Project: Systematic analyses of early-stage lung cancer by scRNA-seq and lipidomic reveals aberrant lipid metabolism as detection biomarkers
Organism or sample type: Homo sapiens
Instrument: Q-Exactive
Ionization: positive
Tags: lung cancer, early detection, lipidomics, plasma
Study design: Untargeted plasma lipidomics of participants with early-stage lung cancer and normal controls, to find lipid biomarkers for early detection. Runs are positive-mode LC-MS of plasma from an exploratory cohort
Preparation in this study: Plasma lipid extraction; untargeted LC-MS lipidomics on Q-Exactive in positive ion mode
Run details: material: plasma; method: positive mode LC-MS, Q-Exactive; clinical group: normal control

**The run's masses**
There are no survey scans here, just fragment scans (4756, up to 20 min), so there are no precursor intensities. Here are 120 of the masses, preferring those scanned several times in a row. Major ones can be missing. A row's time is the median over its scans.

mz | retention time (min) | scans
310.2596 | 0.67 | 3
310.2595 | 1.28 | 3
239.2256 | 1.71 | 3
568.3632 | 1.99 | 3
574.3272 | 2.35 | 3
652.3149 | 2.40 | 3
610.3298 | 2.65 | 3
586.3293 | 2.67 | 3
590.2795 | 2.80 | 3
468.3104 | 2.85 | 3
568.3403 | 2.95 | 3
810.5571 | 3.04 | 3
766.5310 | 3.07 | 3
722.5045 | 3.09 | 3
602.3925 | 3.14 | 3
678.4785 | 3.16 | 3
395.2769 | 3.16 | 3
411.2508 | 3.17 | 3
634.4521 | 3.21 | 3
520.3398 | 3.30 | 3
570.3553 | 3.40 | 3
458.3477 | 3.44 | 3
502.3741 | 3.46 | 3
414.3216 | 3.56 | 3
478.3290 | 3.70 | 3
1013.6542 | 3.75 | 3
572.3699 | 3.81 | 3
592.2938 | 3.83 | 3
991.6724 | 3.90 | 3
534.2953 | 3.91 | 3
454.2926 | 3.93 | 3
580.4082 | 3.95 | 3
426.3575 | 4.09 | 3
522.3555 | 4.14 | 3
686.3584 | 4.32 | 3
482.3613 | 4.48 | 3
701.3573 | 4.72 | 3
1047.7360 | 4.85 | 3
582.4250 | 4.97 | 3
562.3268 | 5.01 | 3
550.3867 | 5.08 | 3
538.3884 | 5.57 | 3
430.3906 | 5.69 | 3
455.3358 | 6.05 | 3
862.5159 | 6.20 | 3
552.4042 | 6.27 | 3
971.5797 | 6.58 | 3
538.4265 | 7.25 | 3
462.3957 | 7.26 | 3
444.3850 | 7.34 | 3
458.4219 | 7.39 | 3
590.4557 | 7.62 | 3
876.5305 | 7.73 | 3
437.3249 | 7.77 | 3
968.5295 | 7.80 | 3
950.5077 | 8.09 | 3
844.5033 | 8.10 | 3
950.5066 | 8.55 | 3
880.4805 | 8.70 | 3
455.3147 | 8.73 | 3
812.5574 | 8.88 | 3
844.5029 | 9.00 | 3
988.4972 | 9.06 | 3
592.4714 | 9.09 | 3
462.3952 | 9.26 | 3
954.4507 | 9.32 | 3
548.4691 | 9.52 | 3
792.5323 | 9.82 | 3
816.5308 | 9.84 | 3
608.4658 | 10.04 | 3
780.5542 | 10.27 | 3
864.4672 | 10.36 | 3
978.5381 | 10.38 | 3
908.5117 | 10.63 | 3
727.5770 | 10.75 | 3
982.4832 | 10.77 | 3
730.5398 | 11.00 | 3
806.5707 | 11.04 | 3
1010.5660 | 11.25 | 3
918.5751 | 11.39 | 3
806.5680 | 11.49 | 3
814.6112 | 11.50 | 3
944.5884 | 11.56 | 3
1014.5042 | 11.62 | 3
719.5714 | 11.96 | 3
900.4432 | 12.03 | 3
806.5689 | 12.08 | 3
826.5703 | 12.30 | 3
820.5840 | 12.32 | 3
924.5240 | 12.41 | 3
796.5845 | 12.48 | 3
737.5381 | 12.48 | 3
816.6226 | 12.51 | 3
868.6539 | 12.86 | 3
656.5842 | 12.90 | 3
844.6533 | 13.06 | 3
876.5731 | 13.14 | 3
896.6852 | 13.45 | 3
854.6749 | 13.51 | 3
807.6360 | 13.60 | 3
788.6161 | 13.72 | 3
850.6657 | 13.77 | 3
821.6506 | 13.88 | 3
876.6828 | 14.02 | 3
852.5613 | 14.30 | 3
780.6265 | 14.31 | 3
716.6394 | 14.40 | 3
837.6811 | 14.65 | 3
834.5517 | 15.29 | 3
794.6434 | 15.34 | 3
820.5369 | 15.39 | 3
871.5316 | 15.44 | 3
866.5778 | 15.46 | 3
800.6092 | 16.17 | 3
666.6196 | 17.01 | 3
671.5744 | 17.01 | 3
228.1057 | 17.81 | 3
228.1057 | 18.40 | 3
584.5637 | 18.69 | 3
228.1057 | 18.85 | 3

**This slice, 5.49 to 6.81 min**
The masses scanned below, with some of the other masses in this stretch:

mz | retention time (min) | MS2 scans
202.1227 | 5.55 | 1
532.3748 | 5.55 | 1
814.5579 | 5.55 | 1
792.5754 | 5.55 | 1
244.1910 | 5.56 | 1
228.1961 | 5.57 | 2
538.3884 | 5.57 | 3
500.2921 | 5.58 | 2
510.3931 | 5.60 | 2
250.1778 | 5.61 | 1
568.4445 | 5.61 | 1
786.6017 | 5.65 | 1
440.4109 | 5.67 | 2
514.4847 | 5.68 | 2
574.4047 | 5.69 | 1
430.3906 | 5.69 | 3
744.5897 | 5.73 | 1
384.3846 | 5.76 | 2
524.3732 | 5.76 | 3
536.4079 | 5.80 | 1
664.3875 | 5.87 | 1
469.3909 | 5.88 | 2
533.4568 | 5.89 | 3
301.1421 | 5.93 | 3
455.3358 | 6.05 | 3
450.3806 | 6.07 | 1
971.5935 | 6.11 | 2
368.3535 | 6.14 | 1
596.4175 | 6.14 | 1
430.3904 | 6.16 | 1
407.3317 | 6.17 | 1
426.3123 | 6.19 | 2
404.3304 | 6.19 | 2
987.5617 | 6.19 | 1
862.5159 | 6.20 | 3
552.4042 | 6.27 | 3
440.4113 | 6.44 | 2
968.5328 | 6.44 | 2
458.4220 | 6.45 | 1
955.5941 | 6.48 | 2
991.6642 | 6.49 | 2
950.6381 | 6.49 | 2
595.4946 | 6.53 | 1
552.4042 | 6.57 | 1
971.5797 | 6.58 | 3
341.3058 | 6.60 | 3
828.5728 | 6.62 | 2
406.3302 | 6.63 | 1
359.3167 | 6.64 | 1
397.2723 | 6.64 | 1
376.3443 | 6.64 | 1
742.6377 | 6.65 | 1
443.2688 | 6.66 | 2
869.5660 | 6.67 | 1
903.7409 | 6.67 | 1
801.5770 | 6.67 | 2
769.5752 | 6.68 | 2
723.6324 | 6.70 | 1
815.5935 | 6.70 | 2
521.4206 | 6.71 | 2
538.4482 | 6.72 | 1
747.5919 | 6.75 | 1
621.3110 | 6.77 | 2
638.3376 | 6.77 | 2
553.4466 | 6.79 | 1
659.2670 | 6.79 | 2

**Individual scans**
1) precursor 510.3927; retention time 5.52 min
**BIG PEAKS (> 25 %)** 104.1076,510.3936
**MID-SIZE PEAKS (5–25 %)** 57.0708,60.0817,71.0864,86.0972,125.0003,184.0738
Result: LPC O-18:0, C26H56NO6P, [M+H]+ (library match).
Peak formulas, by exact mass: 57.0708 C4H9+; 60.0817 C3H10N+; 71.0864 C5H11+; 86.0972 C5H12N+; 104.1076 C5H14NO+; 125.0003 C2H6O4P+; 510.3936 precursor

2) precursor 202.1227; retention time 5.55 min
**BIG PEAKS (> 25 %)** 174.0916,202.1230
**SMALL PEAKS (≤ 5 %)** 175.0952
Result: [M+H]+ of C13H15NO; best candidate, uncertain: 6-ethoxy-2,4-dimethylquinoline, CCOc1ccc2nc(C)cc(C)c2c1.
Peak formulas, by exact mass: 174.0916 C11H12NO+ (C2H4 lost); 202.1230 precursor
Ranked candidates for C13H15NO [M+H]+: 6-ethoxy-2,4-dimethylquinoline, CCOc1ccc2nc(C)cc(C)c2c1, p=0.66; other, p=0.34

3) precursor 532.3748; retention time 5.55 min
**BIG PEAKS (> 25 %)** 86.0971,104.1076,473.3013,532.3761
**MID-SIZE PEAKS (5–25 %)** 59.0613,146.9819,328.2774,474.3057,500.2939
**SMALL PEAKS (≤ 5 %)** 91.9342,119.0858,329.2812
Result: Elutes with scan 1, and the two masses fit one molecule, C26H56NO6P, as [M+H]+ there and [M+Na]+ here. [M+Na]+ of C26H56NO6P. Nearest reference: LPC O-18:0; the fit is partial. Branching and the place of the chain on the backbone are not determined. (ether lysophosphatidylcholine).
Peak formulas, by exact mass: 86.0971 C5H12N+; 104.1076 C5H14NO+; 146.9819 C2H5NaO4P+; 473.3013 C23H47NaO6P+ (C3H9N lost); 532.3761 precursor

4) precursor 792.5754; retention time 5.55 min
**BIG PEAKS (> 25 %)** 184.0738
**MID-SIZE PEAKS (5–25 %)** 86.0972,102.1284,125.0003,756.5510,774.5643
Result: Lipid PC 34:1;O2 (C42H82NO10P, [M+H]+); chains and positions are not fixed.
Peak formulas, by exact mass: 86.0972 C5H12N+; 102.1284 C6H16N+; 125.0003 C2H6O4P+; 774.5643 C42H81NO9P+ (H2O lost)

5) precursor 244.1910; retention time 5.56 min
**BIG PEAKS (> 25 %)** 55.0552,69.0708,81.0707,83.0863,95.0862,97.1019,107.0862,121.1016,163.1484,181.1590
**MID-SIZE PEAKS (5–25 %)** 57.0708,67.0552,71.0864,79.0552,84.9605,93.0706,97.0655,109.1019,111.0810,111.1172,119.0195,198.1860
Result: Composition C13H26NO3+; not identified further. Likely class: Fatty Acyls.
Peak formulas, by exact mass: 55.0552 C4H7+; 57.0708 C4H9+; 67.0552 C5H7+; 69.0708 C5H9+; 71.0864 C5H11+; 79.0552 C6H7+; 81.0707 C6H9+; 83.0863 C6H11+; 93.0706 C7H9+; 95.0862 C7H11+; 97.0655 C6H9O+; 97.1019 C7H13+; 107.0862 C8H11+; 109.1019 C8H13+; 111.0810 C7H11O+; 111.1172 C8H15+; 121.1016 C9H13+; 163.1484 C12H19+; 181.1590 C12H21O+ (CH5NO2 lost); 198.1860 C12H24NO+ (CH2O2 lost)

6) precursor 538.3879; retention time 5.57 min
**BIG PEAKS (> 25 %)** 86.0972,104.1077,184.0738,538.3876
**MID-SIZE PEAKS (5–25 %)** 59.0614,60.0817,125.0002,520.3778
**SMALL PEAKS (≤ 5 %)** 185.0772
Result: Fragments are those of a lysophosphatidylcholine. Mass fits LPC 19:0, C27H56NO7P, as [M+H]+. The spectrum gives chain length, not branching or attachment site.
Peak formulas, by exact mass: 60.0817 C3H10N+; 86.0972 C5H12N+; 104.1077 C5H14NO+; 125.0002 C2H6O4P+; 520.3778 C27H55NO6P+ (H2O lost); 538.3876 precursor

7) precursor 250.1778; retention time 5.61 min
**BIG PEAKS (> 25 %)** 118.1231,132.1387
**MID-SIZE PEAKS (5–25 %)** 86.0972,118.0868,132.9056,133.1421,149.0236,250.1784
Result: [M+Na]+ of C13H25NO2; a weak lead is 13-aminotridec-8-enoic acid, NCCCCC=CCCCCCCC(=O)O or something close to it. Another ion of the same compound would help confirm this.
Peak formulas, by exact mass: 86.0972 C5H12N+; 118.0868 C5H12NO2+; 118.1231 C6H16NO+; 132.1387 C7H18NO+; 250.1784 precursor

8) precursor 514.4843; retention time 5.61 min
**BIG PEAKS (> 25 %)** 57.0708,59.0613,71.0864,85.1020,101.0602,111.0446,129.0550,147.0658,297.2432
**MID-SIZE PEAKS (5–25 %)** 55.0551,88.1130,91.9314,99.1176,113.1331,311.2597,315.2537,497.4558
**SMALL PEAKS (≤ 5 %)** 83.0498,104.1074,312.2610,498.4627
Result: Ion C31H64NO4+, likely [M+NH4]+ of C31H60O4; structure open.
Peak formulas, by exact mass: 55.0551 C4H7+; 57.0708 C4H9+; 71.0864 C5H11+; 83.0498 C5H7O+; 85.1020 C6H13+; 99.1176 C7H15+; 101.0602 C5H9O2+; 111.0446 C6H7O2+; 113.1331 C8H17+; 129.0550 C6H9O3+; 147.0658 C6H11O4+; 315.2537 C18H35O4+; 497.4558 C31H61O4+ (NH3 lost)
Ranked candidates for C31H60O4 [M+NH4]+: 1-O-dodecyl 6-O-tridecyl hexanedioate, CCCCCCCCCCCCCOC(=O)CCCCC(=O)OCCCCCCCCCCCC, p=0.11; CC(C)CCCCCCCCCCOC(=O)CCCCC(=O)OCCCCCCCCCC(C)C (in silico), p=0.04; other, p=0.85

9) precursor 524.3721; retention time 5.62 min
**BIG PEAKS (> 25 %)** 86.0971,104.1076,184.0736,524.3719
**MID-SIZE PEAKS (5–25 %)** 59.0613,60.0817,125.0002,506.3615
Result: Lipid: LPC 18:0 (C26H54NO7P, [M+H]+).
Peak formulas, by exact mass: 60.0817 C3H10N+; 86.0971 C5H12N+; 104.1076 C5H14NO+; 125.0002 C2H6O4P+; 506.3615 C26H53NO6P+ (H2O lost); 524.3719 precursor

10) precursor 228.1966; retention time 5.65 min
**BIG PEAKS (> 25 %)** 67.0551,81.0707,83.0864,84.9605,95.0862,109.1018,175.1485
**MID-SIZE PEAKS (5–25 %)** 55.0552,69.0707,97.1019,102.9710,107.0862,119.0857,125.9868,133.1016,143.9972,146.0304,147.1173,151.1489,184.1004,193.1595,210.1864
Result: Comes out with scan 7, and the two masses fit one molecule, C13H25NO2, as [M+Na]+ there and [M+H]+ here. So this ion is probably C13H26NO2+.
Peak formulas, by exact mass: 55.0552 C4H7+; 67.0551 C5H7+; 69.0707 C5H9+; 81.0707 C6H9+; 83.0864 C6H11+; 95.0862 C7H11+; 97.1019 C7H13+; 107.0862 C8H11+; 109.1018 C8H13+; 119.0857 C9H11+; 133.1016 C10H13+; 147.1173 C11H15+; 151.1489 C11H19+ (C2H7NO2 lost); 175.1485 C13H19+ (2 H2O + NH3 lost); 193.1595 C13H21O+ (H2O + NH3 lost); 210.1864 C13H24NO+ (H2O lost)
Ranked candidates for C13H25NO2 [M+H]+: 13-aminotridec-8-enoic acid, NCCCCC=CCCCCCCC(=O)O, p=0.54; other, p=0.46

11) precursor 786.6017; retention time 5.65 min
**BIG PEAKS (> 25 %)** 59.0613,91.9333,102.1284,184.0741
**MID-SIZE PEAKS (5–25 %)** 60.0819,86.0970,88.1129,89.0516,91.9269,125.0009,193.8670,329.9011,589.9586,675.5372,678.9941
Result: Lipid: PC 36:2 (C44H84NO8P, [M+H]+). Only the total of carbons and double bonds is known.
Peak formulas, by exact mass: 60.0819 C3H10N+; 86.0970 C5H12N+; 88.1129 C5H14N+; 102.1284 C6H16N+; 125.0009 C2H6O4P+; 675.5372 C38H76O7P+

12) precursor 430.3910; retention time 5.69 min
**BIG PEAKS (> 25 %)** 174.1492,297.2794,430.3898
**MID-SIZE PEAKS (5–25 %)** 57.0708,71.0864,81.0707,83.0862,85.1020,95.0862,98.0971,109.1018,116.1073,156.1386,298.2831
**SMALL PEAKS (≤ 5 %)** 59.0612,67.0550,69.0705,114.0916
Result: Ion C25H52NO4+, likely [M+H]+ of C25H51NO4; structure open. Likely class: Fatty Acyls.
Peak formulas, by exact mass: 57.0708 C4H9+; 67.0550 C5H7+; 69.0705 C5H9+; 71.0864 C5H11+; 81.0707 C6H9+; 83.0862 C6H11+; 85.1020 C6H13+; 95.0862 C7H11+; 98.0971 C6H12N+; 109.1018 C8H13+; 114.0916 C6H12NO+; 116.1073 C6H14NO+; 156.1386 C9H18NO+; 174.1492 C9H20NO2+; 297.2794 C19H37O2+; 430.3898 precursor
Ranked candidates for C25H51NO4 [M+H]+: CCCCCCCCCCCCCCCC(=O)OC(C)CN(CC(C)O)CC(C)O (in silico), p=0.19; other, p=0.81

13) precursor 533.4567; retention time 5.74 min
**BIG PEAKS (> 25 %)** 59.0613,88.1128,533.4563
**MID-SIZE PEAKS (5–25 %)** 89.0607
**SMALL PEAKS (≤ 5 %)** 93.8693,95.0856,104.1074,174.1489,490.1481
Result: Composition C32H62NaO4+; not identified further. Another ion of the same compound would help confirm this. Much of the strong signal is not assigned to this ion.

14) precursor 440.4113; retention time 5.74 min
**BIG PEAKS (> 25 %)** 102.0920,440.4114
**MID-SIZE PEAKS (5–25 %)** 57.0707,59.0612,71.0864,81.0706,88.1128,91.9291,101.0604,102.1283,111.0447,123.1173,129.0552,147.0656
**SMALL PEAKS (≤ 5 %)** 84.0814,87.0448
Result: Formula candidates: C27H54NO3+, score 0.55. If right, neutral C27H53NO3, [M+H]+. Assuming C27H54NO3+: fragments: 129.0552 C6H9O3+, 123.1173 C9H15+, 111.0447 C6H7O2+, 102.1283 C6H16N+, 102.0920 C5H12NO+, 101.0604 C5H9O2+, 88.1128 C5H14N+, 87.0448 C4H7O2+, 84.0814 C5H10N+, 81.0706 C6H9+, 71.0864 C5H11+, 57.0707 C4H9+.

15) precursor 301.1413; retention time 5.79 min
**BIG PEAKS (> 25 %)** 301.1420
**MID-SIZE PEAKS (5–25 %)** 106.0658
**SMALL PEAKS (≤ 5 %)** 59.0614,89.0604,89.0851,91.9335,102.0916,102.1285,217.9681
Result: Low-mass fragments fit 106.0658 C7H8N+, 102.1285 C6H16N+, 89.0604 C4H9O2+, 59.0614 C2H7N2+. Often a marker: 89.0604 (polyethylene glycol unit); isomers are possible.

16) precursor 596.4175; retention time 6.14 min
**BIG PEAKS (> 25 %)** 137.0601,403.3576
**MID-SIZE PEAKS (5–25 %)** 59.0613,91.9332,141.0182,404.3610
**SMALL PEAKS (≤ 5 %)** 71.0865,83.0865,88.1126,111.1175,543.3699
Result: Ion C33H58NO8+, likely [M+NH4]+ of C33H54O8; structure open.
Peak formulas, by exact mass: 71.0865 C5H11+; 83.0865 C6H11+; 111.1175 C8H15+; 137.0601 C8H9O2+; 141.0182 C6H5O4+; 403.3576 C27H47O2+; 543.3699 C33H51O6+ (2 H2O + NH3 lost)

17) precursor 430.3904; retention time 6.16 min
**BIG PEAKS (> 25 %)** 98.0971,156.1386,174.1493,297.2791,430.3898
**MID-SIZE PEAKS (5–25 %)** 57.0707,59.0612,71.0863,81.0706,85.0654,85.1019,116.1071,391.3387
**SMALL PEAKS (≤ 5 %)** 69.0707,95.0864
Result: Ion C25H52NO4+, likely [M+H]+ of C25H51NO4; structure open.
Peak formulas, by exact mass: 57.0707 C4H9+; 69.0707 C5H9+; 71.0863 C5H11+; 81.0706 C6H9+; 85.0654 C5H9O+; 85.1019 C6H13+; 95.0864 C7H11+; 98.0971 C6H12N+; 116.1071 C6H14NO+; 156.1386 C9H18NO+; 174.1493 C9H20NO2+; 297.2791 C19H37O2+; 430.3898 precursor
Ranked candidates for C25H51NO4 [M+H]+: CCCCCCCCCCCCCCCC(=O)OC(C)CN(CC(C)O)CC(C)O (in silico), p=0.19; other, p=0.81

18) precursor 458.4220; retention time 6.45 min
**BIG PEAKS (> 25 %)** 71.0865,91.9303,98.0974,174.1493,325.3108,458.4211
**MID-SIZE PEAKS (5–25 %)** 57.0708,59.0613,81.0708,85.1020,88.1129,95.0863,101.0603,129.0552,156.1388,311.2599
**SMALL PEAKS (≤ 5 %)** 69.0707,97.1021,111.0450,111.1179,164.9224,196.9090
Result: Composition C27H56NO4+; not identified further. Likely class: Fatty Acyls.
Peak formulas, by exact mass: 57.0708 C4H9+; 69.0707 C5H9+; 71.0865 C5H11+; 81.0708 C6H9+; 85.1020 C6H13+; 88.1129 C5H14N+; 95.0863 C7H11+; 97.1021 C7H13+; 98.0974 C6H12N+; 101.0603 C5H9O2+; 111.0450 C6H7O2+; 111.1179 C8H15+; 129.0552 C6H9O3+; 156.1388 C9H18NO+; 174.1493 C9H20NO2+; 325.3108 C21H41O2+; 458.4211 precursor
Ranked candidates for C27H55NO4 [M+H]+: CCCCCCCCCCCCCCCCCC(=O)OC(C)CN(CC(C)O)CC(C)O (in silico), p=0.12; other, p=0.88

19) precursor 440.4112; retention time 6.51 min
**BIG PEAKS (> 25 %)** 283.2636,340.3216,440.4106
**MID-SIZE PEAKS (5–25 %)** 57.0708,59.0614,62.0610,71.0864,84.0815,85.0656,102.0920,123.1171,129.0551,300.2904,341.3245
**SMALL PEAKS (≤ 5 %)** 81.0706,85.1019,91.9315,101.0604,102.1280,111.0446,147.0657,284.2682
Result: Ion C27H54NO3+, likely [M+H]+ of C27H53NO3; structure open. Likely class: Fatty Acyls.
Peak formulas, by exact mass: 57.0708 C4H9+; 62.0610 C2H8NO+; 71.0864 C5H11+; 81.0706 C6H9+; 84.0815 C5H10N+; 85.0656 C5H9O+; 85.1019 C6H13+; 101.0604 C5H9O2+; 102.0920 C5H12NO+; 102.1280 C6H16N+; 111.0446 C6H7O2+; 123.1171 C9H15+; 129.0551 C6H9O3+; 283.2636 C18H35O2+; 300.2904 C18H38NO2+; 340.3216 C21H42NO2+; 440.4106 precursor
Ranked candidates for C27H53NO3 [M+H]+: CCCCCCCCCCCCCCCC(=O)OCCN1C(C)(C)CC(O)CC1(C)C (in silico), p=0.20; other, p=0.80

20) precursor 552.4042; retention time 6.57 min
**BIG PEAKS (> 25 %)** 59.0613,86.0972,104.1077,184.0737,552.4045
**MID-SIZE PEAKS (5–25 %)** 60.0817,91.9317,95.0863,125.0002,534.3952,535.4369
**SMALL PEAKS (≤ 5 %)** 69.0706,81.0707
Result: LPC 20:0, C28H58NO7P, [M+H]+; lysophosphatidylcholine by its class-specific fragments. The spectrum gives chain length, not branching or attachment site.
Peak formulas, by exact mass: 60.0817 C3H10N+; 69.0706 C5H9+; 81.0707 C6H9+; 86.0972 C5H12N+; 95.0863 C7H11+; 104.1077 C5H14NO+; 125.0002 C2H6O4P+; 534.3952 C28H57NO6P+ (H2O lost); 552.4045 precursor

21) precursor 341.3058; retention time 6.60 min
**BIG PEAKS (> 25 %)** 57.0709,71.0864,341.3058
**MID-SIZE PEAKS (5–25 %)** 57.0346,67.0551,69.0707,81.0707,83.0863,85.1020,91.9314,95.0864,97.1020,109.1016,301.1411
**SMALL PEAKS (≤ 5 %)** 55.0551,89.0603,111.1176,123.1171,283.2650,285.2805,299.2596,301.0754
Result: Lipid MG 18:0 (C21H42O4, [M+H-H2O]+); chains and positions are not fixed.
Peak formulas, by exact mass: 55.0551 C4H7+; 57.0346 C3H5O+; 57.0709 C4H9+; 67.0551 C5H7+; 69.0707 C5H9+; 71.0864 C5H11+; 81.0707 C6H9+; 83.0863 C6H11+; 85.1020 C6H13+; 95.0864 C7H11+; 97.1020 C7H13+; 109.1016 C8H13+; 111.1176 C8H15+; 123.1171 C9H15+; 283.2650 C18H35O2+ (C3H6O lost); 285.2805 C18H37O2+ (C3H4O lost); 299.2596 C18H35O3+ (C3H6 lost); 341.3058 precursor

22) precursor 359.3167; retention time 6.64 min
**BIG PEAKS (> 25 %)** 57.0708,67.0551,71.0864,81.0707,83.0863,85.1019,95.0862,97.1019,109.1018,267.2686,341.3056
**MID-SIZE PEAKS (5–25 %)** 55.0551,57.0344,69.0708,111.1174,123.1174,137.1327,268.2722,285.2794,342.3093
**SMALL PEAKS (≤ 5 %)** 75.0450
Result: [M+H]+ of MG 18:0, C21H42O4; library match, given at the level the spectrum supports.
Peak formulas, by exact mass: 55.0551 C4H7+; 57.0344 C3H5O+; 57.0708 C4H9+; 67.0551 C5H7+; 69.0708 C5H9+; 71.0864 C5H11+; 75.0450 C3H7O2+; 81.0707 C6H9+; 83.0863 C6H11+; 85.1019 C6H13+; 95.0862 C7H11+; 97.1019 C7H13+; 109.1018 C8H13+; 111.1174 C8H15+; 123.1174 C9H15+; 137.1327 C10H17+; 267.2686 C18H35O+ (C3H8O3 lost); 285.2794 C18H37O2+ (C3H6O2 lost); 341.3056 C21H41O3+ (H2O lost)

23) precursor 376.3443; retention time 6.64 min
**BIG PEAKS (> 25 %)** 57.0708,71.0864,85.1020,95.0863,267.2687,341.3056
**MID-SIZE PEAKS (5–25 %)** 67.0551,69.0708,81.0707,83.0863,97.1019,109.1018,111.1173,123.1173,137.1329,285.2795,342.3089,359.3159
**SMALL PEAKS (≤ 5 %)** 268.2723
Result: Elutes with scan 22, and the two masses fit one molecule, C21H42O4, as [M+H]+ there and [M+NH4]+ here. C21H42O4, [M+NH4]+: MG 18:0 or an isomer (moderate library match).
Peak formulas, by exact mass: 71.0864 C5H11+; 81.0707 C6H9+; 83.0863 C6H11+; 85.1020 C6H13+; 95.0863 C7H11+; 97.1019 C7H13+; 109.1018 C8H13+; 111.1173 C8H15+; 123.1173 C9H15+; 137.1329 C10H17+; 267.2687 C18H35O+; 285.2795 C18H37O2+ (C3H9NO2 lost); 341.3056 C21H41O3+ (H2O + NH3 lost)

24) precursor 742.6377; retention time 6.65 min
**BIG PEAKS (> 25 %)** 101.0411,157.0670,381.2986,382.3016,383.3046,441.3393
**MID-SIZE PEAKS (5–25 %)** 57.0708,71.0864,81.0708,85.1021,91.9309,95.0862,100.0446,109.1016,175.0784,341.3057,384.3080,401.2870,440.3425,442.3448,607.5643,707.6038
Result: Level 4: C47H84NO5+.
Peak formulas, by exact mass: 57.0708 C4H9+; 71.0864 C5H11+; 81.0708 C6H9+; 85.1021 C6H13+; 95.0862 C7H11+; 109.1016 C8H13+; 157.0670 C11H9O+; 341.3057 C21H41O3+; 401.2870 C29H37O+; 440.3425 C25H46NO5+; 441.3393 C29H45O3+; 707.6038 C47H79O4+ (H2O + NH3 lost)

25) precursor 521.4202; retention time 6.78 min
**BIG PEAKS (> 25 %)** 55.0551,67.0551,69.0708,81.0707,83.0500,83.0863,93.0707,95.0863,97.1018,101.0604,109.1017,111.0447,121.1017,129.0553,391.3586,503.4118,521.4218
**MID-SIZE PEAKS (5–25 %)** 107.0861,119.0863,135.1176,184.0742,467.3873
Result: Formula only (level 4): ion C32H57O5+; adduct uncertain.
Peak formulas, by exact mass: 55.0551 C4H7+; 67.0551 C5H7+; 69.0708 C5H9+; 81.0707 C6H9+; 83.0500 C5H7O+; 83.0863 C6H11+; 93.0707 C7H9+; 95.0863 C7H11+; 97.1018 C7H13+; 101.0604 C5H9O2+; 107.0861 C8H11+; 109.1017 C8H13+; 111.0447 C6H7O2+; 119.0863 C9H11+; 121.1017 C9H13+; 129.0553 C6H9O3+; 135.1176 C10H15+; 391.3586 C26H47O2+; 467.3873 C32H51O2+ (3 H2O lost); 503.4118 C32H55O4+ (H2O lost); 521.4218 precursor

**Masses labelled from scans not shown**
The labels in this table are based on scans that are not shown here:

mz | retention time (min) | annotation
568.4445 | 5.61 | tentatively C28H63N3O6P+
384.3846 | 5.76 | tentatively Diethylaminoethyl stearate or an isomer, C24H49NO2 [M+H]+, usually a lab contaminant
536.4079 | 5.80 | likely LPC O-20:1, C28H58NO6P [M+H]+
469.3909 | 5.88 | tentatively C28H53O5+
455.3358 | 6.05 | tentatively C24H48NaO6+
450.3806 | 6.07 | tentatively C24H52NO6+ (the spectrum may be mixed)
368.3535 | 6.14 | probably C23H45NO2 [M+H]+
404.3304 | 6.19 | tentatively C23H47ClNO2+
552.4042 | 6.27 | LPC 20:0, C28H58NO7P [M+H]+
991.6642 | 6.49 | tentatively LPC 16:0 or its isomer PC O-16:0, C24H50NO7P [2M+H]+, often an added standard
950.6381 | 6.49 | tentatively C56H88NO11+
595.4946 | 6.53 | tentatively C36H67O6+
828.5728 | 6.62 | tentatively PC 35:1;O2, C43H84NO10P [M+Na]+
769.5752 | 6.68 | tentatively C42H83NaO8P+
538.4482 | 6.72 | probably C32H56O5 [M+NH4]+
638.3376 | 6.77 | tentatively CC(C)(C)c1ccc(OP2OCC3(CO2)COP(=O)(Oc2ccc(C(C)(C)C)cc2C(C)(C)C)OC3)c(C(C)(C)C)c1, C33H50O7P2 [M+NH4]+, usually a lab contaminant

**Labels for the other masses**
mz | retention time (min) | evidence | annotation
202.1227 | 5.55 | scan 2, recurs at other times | tentatively 6-ethoxy-2,4-dimethylquinoline, C13H15NO [M+H]+ (perhaps background, or a peak's tail)
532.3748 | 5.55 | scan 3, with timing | probably [M+Na]+ of the molecule that gives 510.3931 (putatively LPC O-18:0)
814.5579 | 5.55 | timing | probably [M+Na]+ of the molecule that gives 792.5754 (PC 34:1;O2)
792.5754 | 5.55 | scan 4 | PC 34:1;O2, C42H82NO10P [M+H]+
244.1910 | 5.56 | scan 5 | C13H26NO3+
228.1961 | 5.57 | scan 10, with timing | probably [M+H]+ of the molecule that gives 250.1778 (tentatively 13-aminotridec-8-enoic acid or an isomer)
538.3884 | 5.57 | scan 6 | LPC 19:0, C27H56NO7P [M+H]+
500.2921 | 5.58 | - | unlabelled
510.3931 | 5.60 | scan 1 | putatively LPC O-18:0, C26H56NO6P [M+H]+
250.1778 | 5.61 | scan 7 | tentatively 13-aminotridec-8-enoic acid or an isomer, C13H25NO2 [M+Na]+
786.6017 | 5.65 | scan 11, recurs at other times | PC 36:2, C44H84NO8P [M+H]+ (perhaps background, or a peak's tail)
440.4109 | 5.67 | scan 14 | unlabelled
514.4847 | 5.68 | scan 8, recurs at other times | probably C31H60O4 [M+NH4]+ (perhaps background, or a peak's tail)
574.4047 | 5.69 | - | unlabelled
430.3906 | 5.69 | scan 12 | probably C25H51NO4 [M+H]+
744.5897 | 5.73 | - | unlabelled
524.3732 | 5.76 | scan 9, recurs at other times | LPC 18:0, C26H54NO7P [M+H]+ (perhaps background, or a peak's tail)
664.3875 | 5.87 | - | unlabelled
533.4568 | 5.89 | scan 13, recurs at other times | probably C32H62NaO4+ (the spectrum may be mixed) (perhaps background, or a peak's tail)
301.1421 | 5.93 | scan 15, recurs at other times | unlabelled (perhaps background, or a peak's tail)
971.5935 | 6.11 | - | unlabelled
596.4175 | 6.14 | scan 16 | probably C33H54O8 [M+NH4]+
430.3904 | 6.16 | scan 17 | probably C25H51NO4 [M+H]+
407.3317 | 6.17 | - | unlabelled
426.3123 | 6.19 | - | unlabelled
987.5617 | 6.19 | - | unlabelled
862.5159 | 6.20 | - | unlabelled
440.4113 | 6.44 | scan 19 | probably C27H53NO3 [M+H]+
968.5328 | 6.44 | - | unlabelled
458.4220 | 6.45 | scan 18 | C27H56NO4+
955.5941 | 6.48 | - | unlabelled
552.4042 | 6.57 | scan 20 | LPC 20:0, C28H58NO7P [M+H]+
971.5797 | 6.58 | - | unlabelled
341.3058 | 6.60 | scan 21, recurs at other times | MG 18:0, C21H42O4 [M+H-H2O]+ (perhaps background, or a peak's tail)
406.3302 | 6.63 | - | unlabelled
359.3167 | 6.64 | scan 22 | putatively MG 18:0, C21H42O4 [M+H]+
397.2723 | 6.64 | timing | probably [M+K]+ of the molecule that gives 359.3167 (putatively MG 18:0)
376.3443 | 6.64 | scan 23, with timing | probably [M+NH4]+ of the molecule that gives 359.3167 (putatively MG 18:0)
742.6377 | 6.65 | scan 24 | C47H84NO5+
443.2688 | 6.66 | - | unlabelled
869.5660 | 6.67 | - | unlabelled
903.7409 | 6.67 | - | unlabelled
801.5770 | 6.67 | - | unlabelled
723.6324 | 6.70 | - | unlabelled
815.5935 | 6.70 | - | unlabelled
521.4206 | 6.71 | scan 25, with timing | probably [M+H]+ of the molecule that gives 538.4482 (C32H56O5)
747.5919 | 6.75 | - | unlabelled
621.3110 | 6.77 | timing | probably [M+H]+ of the molecule that gives 638.3376 (C33H50O7P2), usually a lab contaminant
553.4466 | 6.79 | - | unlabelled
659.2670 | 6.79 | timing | probably [M+K]+ of the molecule that gives 638.3376 (C33H50O7P2), usually a lab contaminant

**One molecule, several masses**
- At 5.55 min, 2 masses probably come from one molecule, PC 34:1;O2 (C42H82NO10P): 792.5754 [M+H]+ and 814.5579 [M+Na]+.
- At 5.60 min, 2 masses probably come from one molecule, putatively LPC O-18:0 (C26H56NO6P): 510.3931 [M+H]+ and 532.3748 [M+Na]+.
- At 5.61 min, 2 masses probably come from one molecule, tentatively 13-aminotridec-8-enoic acid or an isomer (C13H25NO2): 250.1778 [M+Na]+ and 228.1961 [M+H]+.
- At 6.64 min, 3 masses probably come from one molecule, putatively MG 18:0 (C21H42O4): 359.3167 [M+H]+, 376.3443 [M+NH4]+ and 397.2723 [M+K]+.
- At 6.72 min, 2 masses probably come from one molecule, C32H56O5: 538.4482 [M+NH4]+ and 521.4206 [M+H]+.
- At 6.77 min, 3 masses probably come from one molecule, tentatively CC(C)(C)c1ccc(OP2OCC3(CO2)COP(=O)(Oc2ccc(C(C)(C)C)cc2C(C)(C)C)OC3)c(C(C)(C)C)c1 (C33H50O7P2), usually a lab contaminant: 638.3376 [M+NH4]+, 621.3110 [M+H]+ and 659.2670 [M+K]+.